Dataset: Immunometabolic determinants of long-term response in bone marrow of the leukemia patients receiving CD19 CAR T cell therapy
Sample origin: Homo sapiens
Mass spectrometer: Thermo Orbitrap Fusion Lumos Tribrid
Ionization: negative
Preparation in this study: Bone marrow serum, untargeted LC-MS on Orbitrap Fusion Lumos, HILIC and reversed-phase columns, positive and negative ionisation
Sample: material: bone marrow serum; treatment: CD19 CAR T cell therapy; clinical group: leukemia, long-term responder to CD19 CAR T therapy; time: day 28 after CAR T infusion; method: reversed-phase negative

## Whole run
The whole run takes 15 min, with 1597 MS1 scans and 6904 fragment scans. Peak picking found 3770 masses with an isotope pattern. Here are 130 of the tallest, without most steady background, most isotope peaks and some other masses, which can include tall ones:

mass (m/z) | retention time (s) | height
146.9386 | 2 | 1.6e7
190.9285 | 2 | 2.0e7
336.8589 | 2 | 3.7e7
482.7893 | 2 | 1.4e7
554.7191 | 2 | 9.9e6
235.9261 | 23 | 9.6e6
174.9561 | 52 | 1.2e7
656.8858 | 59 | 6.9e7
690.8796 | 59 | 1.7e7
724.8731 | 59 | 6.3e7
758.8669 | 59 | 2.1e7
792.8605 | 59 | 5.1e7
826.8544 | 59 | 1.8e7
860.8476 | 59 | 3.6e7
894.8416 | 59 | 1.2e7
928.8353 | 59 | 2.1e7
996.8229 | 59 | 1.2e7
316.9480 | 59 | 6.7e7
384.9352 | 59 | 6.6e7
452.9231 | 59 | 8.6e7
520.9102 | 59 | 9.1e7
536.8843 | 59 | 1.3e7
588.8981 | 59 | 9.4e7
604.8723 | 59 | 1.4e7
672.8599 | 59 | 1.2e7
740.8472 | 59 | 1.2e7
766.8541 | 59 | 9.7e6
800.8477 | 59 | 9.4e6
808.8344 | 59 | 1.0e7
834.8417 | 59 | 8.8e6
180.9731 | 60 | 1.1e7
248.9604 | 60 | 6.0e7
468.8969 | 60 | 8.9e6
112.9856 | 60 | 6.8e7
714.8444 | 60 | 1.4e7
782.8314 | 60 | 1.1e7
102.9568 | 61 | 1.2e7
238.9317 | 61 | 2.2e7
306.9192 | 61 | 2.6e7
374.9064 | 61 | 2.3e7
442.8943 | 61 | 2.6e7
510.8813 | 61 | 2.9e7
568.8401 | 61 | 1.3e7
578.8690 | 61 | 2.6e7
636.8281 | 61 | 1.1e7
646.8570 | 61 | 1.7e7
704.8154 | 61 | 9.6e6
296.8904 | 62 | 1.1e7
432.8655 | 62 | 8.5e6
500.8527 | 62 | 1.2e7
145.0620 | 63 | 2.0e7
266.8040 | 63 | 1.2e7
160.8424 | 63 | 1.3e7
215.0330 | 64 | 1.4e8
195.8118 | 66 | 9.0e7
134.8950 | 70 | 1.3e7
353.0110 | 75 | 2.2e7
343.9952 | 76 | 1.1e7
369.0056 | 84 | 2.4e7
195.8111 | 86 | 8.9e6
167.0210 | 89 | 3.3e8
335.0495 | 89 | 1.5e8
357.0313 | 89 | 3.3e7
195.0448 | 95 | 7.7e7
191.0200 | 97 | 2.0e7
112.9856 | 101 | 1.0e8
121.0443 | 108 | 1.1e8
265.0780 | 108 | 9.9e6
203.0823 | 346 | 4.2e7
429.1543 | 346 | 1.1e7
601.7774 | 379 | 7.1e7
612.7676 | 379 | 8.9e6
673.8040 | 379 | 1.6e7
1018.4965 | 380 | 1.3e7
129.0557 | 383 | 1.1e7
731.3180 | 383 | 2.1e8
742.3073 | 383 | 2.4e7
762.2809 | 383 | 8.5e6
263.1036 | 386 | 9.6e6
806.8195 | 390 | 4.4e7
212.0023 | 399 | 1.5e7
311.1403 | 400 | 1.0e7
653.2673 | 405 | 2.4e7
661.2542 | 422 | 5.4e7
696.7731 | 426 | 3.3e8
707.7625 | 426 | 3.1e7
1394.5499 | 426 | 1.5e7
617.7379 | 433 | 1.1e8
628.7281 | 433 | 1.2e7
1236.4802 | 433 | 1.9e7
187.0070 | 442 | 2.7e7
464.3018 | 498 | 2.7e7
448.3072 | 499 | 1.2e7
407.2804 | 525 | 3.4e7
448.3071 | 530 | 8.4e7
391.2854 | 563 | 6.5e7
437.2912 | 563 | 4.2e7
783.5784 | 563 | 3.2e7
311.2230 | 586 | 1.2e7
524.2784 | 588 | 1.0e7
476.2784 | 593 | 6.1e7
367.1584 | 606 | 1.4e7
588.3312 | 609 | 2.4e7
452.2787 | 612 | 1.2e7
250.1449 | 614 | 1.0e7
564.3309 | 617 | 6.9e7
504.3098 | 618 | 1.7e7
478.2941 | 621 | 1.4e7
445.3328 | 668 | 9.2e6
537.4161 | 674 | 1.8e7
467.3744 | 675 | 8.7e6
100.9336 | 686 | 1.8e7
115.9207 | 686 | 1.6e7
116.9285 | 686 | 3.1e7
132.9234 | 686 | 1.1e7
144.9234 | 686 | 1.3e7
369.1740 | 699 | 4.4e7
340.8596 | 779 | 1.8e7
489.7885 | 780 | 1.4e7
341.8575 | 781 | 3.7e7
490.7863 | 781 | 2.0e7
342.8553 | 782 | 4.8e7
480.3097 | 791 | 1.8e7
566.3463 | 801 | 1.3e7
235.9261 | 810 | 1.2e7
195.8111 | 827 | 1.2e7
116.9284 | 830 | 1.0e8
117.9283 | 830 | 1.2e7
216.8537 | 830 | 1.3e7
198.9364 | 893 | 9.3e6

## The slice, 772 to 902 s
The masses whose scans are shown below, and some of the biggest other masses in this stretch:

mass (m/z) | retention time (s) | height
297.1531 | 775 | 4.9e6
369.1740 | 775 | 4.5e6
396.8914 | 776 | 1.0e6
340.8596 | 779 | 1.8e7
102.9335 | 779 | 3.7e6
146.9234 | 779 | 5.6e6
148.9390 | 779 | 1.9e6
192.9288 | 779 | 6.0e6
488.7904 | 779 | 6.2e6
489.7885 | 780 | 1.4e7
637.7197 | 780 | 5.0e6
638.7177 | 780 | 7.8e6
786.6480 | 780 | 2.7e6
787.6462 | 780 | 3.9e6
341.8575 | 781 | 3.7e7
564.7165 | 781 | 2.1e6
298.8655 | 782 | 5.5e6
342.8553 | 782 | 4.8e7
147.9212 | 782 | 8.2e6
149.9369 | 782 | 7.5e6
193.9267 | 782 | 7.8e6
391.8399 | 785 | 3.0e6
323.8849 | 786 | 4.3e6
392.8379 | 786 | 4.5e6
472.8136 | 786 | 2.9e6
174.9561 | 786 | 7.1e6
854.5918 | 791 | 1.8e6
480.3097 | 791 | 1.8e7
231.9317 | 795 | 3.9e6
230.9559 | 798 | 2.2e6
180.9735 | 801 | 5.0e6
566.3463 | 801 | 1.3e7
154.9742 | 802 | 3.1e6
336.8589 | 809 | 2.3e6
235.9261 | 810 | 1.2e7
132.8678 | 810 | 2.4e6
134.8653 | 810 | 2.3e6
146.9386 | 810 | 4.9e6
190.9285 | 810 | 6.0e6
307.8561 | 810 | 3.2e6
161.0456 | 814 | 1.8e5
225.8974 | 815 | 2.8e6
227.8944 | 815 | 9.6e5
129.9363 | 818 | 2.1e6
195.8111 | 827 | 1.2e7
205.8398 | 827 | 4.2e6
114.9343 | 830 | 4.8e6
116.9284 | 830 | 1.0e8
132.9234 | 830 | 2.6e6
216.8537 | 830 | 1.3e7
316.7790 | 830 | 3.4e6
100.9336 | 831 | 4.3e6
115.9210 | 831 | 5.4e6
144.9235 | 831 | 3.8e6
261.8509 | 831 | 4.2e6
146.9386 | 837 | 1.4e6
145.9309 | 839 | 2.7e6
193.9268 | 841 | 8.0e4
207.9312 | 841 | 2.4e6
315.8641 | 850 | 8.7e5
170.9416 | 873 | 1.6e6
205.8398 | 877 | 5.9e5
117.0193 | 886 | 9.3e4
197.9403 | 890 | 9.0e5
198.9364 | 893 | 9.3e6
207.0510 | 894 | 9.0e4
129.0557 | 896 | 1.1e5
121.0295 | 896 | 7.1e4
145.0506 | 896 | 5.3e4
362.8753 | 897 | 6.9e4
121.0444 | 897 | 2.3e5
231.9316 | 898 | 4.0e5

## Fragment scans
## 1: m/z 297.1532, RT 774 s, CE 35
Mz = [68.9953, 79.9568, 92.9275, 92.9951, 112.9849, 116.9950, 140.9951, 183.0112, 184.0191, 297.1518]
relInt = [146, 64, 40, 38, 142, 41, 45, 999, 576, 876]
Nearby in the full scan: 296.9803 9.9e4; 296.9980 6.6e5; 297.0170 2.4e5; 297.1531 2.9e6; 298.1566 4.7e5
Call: Likely formula C16H26O3S ([M-H]-, ion C16H25O3S-). (p = 0.98). Class: Benzene and substituted derivatives.
Peak assignments: 183.0112: C8H7O3S- | 184.0191: C8H8O3S-• | 297.1518: C16H25O3S- precursor
Ranked candidates for C16H26O3S [M-H]-: 4-decan-2-ylbenzenesulfonic acid, CCCCCCCCC(C)c1ccc(S(=O)(=O)O)cc1 (0.06) | 4-decan-3-ylbenzenesulfonic acid, CCCCCCCC(CC)c1ccc(S(=O)(=O)O)cc1 (0.04) | other (0.90)

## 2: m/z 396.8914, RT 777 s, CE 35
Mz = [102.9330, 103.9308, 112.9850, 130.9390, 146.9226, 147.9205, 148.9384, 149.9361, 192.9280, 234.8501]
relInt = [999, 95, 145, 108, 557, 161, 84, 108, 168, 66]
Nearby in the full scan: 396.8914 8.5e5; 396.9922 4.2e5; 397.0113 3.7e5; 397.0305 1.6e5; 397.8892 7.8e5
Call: Likely inorganic or metal-containing ion. (p = 0.80) The spectrum may be mixed.

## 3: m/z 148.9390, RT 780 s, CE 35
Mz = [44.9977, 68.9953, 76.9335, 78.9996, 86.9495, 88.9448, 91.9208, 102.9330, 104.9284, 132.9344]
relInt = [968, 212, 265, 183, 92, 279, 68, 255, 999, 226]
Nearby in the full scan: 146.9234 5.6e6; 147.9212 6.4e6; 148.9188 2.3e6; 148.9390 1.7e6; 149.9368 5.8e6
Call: Likely inorganic or metal-containing ion. (p = 0.80) The spectrum may be mixed.

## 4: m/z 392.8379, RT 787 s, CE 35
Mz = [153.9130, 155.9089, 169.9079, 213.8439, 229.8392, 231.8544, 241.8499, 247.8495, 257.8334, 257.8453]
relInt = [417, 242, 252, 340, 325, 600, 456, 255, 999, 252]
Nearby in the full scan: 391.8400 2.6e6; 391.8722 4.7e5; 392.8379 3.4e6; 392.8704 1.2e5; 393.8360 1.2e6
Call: Likely inorganic or metal-containing ion. (p = 0.80)

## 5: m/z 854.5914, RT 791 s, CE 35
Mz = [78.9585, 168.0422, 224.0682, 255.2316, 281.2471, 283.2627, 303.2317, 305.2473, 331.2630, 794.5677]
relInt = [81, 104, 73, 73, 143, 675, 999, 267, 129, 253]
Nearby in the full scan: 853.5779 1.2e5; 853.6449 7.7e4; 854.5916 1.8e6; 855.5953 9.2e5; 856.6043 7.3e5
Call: PC 18:0_20:4, C46H84NO8P, [M+HCOO]-; phosphatidylcholine by its class-specific fragments. Double-bond positions are not determined.
Peak assignments: 78.9585: O3P- | 168.0422: C4H11NO4P- | 224.0682: C7H15NO5P- | 255.2316: C16H31O2- | 281.2471: C18H33O2- | 283.2627: C18H35O2- | 303.2317: C20H31O2- | 305.2473: C20H33O2- | 331.2630: C22H35O2- | 794.5677: C45H81NO8P- (C2H4O2 lost)

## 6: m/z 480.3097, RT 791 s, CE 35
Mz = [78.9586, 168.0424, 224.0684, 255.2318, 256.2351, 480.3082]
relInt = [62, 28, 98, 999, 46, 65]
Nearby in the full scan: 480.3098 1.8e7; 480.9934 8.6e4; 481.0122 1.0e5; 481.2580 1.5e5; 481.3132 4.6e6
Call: Composition C23H47NO7P-; not identified further. (p = 1.00). Class: Glycerophospholipids.
Peak assignments: 78.9586: O3P- | 224.0684: C7H15NO5P- | 255.2318: C16H31O2- | 480.3082: C23H47NO7P- precursor

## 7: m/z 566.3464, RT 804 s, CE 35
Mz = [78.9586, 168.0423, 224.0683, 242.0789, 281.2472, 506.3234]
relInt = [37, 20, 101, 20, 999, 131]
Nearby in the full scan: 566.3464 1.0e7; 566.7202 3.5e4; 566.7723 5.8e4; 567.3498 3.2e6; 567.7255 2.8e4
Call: LPC 18:1, C26H52NO7P, [M+HCOO]-; lysophosphatidylcholine by its class-specific fragments.
Peak assignments: 224.0683: C7H15NO5P- | 281.2472: C18H33O2- | 506.3234: C25H49NO7P- (C2H4O2 lost)

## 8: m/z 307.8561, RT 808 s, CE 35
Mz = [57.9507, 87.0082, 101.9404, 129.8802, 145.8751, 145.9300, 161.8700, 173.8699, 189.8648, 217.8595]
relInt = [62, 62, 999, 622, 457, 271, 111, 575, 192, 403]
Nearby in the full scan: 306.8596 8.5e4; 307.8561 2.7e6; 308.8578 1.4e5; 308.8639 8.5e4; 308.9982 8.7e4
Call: Likely inorganic or metal-containing ion. (p = 0.80)

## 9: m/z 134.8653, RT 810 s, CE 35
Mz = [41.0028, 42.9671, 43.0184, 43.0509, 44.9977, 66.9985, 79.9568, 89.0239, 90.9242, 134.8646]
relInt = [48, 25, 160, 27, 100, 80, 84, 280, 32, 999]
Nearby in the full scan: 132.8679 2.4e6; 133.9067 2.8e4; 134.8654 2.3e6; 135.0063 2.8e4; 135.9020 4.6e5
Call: Unknown.

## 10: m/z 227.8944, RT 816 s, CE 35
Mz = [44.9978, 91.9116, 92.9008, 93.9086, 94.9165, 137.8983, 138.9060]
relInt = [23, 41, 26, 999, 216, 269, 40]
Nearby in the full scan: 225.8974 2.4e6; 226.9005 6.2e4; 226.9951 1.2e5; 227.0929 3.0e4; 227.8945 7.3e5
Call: Likely inorganic or metal-containing ion. (p = 0.80)

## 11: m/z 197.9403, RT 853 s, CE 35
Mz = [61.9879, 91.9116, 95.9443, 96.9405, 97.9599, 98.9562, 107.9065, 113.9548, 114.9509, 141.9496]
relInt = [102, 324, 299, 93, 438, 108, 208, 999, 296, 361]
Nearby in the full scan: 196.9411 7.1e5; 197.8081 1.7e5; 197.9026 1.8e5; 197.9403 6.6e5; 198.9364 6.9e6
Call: Likely inorganic or metal-containing ion. (p = 0.80)

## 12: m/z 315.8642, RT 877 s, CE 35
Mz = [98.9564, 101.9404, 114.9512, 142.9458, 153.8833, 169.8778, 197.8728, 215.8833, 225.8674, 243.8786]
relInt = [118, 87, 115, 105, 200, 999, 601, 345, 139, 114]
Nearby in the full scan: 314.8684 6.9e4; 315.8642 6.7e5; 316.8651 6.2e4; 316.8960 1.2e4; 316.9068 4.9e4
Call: Likely inorganic or metal-containing ion. (p = 0.80)

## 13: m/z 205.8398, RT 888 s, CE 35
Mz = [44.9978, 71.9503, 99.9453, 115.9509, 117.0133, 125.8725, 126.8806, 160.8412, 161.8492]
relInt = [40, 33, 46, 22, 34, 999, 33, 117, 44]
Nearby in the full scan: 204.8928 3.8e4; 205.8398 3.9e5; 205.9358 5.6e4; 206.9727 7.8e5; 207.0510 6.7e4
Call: Likely inorganic or metal-containing ion. (p = 0.80)

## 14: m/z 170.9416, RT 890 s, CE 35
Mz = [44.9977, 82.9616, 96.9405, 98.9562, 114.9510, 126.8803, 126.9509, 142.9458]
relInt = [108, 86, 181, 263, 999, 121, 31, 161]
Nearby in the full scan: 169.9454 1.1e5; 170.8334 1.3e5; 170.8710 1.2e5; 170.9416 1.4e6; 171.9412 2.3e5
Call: Likely inorganic or metal-containing ion. (p = 0.80)

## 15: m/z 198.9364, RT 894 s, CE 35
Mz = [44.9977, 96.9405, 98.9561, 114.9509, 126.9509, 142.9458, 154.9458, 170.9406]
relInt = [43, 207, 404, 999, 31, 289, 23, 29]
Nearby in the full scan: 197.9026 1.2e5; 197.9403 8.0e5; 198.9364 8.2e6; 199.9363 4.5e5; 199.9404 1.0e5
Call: Likely inorganic or metal-containing ion. (p = 0.80)

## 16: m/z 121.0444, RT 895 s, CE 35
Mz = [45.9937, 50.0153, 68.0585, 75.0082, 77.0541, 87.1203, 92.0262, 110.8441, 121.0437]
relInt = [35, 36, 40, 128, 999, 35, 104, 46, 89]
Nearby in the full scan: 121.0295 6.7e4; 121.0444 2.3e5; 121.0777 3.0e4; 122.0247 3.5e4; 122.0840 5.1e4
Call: Losses from the precursor: CO2 to 77.0541.

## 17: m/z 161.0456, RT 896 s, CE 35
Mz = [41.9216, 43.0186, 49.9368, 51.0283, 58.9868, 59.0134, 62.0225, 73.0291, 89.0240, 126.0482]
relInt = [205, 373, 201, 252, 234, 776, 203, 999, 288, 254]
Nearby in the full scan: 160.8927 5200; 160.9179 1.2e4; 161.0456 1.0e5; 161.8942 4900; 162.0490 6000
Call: Composition C6H9O5-; not identified further. (p = 0.98).
Peak assignments: 43.0186: C2H3O- | 59.0134: C2H3O2- | 73.0291: C3H5O2- (C3H4O3 lost) | 89.0240: C3H5O3- (C3H4O2 lost)

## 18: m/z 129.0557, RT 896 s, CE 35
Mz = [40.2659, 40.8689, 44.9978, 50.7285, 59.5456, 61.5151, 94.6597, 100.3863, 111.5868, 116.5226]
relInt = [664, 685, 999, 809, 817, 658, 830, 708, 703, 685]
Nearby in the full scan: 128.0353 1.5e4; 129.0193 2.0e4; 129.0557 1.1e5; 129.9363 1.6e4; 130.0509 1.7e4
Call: Composition C6H9O3-; not identified further. A better scan would help confirm this. Some main peaks are unassigned, so the spectrum may be mixed.

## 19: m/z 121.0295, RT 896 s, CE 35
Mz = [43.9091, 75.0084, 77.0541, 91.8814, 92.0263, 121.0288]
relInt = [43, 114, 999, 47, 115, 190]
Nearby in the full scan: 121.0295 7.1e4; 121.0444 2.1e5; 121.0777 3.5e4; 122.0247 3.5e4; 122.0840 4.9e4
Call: Composition C7H5O2-; not identified further. Some main peaks are unassigned, so the spectrum may be mixed. The spectrum may be mixed.

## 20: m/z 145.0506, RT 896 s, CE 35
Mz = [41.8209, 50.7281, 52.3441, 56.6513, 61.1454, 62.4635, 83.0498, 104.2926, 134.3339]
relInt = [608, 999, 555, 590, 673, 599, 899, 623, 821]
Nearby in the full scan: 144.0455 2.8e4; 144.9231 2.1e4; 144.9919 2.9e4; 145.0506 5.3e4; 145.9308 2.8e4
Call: Composition C6H9O4-; not identified further. A better scan would help confirm this. Some main peaks are unassigned, so the spectrum may be mixed. The spectrum may be mixed.

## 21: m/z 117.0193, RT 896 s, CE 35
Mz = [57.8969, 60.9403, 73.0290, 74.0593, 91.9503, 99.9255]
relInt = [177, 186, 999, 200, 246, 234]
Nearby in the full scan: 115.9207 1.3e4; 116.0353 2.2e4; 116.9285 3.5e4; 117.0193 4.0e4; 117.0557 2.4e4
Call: Likely formula C4H6O4 ([M-H]-, ion C4H5O4-). Some main peaks are unassigned, so the spectrum may be mixed. The spectrum may be mixed.

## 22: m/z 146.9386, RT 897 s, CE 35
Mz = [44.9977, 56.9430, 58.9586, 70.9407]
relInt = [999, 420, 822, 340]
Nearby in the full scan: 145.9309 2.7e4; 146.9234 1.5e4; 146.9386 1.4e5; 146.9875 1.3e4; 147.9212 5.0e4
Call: Likely inorganic or metal-containing ion. (p = 0.80)

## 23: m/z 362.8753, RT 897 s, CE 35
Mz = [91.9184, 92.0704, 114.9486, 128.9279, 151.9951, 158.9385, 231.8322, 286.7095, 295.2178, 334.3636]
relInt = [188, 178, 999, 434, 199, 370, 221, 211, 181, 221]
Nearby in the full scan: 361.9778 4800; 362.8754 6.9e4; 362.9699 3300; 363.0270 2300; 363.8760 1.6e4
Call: Likely inorganic or metal-containing ion. (p = 0.65)

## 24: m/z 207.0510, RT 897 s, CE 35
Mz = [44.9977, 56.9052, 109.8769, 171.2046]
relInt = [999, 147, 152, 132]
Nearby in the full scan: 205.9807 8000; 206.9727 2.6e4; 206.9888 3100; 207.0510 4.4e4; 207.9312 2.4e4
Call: Composition C7H11O7-; not identified further. (p = 0.98).
Peak assignments: 44.9977: CHO2-

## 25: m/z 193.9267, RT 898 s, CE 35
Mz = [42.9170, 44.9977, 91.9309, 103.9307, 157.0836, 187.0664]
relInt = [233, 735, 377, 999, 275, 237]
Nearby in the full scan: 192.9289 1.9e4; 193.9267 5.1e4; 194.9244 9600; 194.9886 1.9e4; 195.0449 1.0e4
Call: Likely inorganic or metal-containing ion. A better scan would help confirm this. (p = 0.78)

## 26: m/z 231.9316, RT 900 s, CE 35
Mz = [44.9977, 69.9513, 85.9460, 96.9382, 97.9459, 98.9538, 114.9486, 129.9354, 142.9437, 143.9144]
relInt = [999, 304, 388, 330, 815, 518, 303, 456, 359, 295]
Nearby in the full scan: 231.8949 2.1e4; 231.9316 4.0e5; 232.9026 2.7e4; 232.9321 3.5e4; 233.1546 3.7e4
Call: Likely inorganic or metal-containing ion. (p = 0.80)

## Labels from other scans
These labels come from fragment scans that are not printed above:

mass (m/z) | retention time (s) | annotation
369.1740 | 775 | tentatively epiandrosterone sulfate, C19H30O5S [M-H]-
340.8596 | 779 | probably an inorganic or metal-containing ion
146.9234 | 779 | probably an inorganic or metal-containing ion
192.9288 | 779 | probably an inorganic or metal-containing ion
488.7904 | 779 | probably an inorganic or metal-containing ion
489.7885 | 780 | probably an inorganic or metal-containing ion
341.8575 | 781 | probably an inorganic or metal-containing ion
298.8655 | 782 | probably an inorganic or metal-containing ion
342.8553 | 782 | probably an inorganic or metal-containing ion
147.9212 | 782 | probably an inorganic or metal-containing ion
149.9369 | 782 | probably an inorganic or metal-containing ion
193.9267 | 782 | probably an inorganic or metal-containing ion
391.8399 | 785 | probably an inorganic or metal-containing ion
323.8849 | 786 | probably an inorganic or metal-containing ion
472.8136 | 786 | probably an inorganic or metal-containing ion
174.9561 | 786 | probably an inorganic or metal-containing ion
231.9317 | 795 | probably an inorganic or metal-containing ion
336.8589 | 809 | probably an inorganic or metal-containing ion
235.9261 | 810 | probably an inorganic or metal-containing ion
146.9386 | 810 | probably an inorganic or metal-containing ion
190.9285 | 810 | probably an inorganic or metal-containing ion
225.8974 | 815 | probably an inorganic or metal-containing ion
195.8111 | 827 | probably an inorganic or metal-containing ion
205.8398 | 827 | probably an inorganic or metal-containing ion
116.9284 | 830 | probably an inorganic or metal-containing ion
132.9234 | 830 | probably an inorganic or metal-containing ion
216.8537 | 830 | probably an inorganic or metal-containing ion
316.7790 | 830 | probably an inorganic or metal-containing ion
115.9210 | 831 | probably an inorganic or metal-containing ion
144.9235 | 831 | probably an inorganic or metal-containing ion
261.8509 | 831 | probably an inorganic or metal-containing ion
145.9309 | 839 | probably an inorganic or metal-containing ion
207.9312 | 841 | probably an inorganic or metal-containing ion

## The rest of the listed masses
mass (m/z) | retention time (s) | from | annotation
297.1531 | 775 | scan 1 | probably C16H26O3S [M-H]-
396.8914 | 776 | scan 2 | probably an inorganic or metal-containing ion
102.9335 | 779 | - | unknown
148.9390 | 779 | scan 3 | probably an inorganic or metal-containing ion
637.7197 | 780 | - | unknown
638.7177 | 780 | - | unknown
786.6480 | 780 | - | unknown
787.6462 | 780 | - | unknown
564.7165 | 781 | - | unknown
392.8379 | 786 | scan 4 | probably an inorganic or metal-containing ion
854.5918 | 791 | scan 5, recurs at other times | PC 18:0_20:4, C46H84NO8P [M+HCOO]- (perhaps background, or a peak's tail)
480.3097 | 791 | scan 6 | C23H47NO7P-
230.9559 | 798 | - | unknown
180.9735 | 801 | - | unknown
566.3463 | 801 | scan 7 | LPC 18:1, C26H52NO7P [M+HCOO]-
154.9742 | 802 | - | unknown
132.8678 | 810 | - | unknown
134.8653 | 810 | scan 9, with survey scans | probably an isotope peak of 132.8678
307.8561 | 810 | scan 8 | probably an inorganic or metal-containing ion
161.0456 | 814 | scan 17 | C6H9O5-
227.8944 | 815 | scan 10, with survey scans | probably an isotope peak of 225.8974
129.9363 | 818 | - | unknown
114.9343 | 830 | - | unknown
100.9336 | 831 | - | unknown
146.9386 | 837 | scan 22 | probably an inorganic or metal-containing ion
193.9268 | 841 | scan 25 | probably an inorganic or metal-containing ion
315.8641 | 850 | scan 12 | probably an inorganic or metal-containing ion
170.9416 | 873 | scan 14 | probably an inorganic or metal-containing ion
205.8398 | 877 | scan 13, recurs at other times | probably an inorganic or metal-containing ion (perhaps background, or a peak's tail)
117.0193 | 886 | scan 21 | probably C4H6O4 [M-H]- (the spectrum may be mixed)
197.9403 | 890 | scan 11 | probably an inorganic or metal-containing ion
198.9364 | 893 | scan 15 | probably an inorganic or metal-containing ion
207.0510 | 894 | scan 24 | C7H11O7-
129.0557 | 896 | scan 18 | probably C6H9O3- (the spectrum may be mixed)
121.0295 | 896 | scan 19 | probably C7H5O2- (the spectrum may be mixed)
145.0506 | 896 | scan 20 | probably C6H9O4- (the spectrum may be mixed)
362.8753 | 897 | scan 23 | probably an inorganic or metal-containing ion
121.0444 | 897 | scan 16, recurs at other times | unknown (perhaps background, or a peak's tail)
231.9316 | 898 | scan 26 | probably an inorganic or metal-containing ion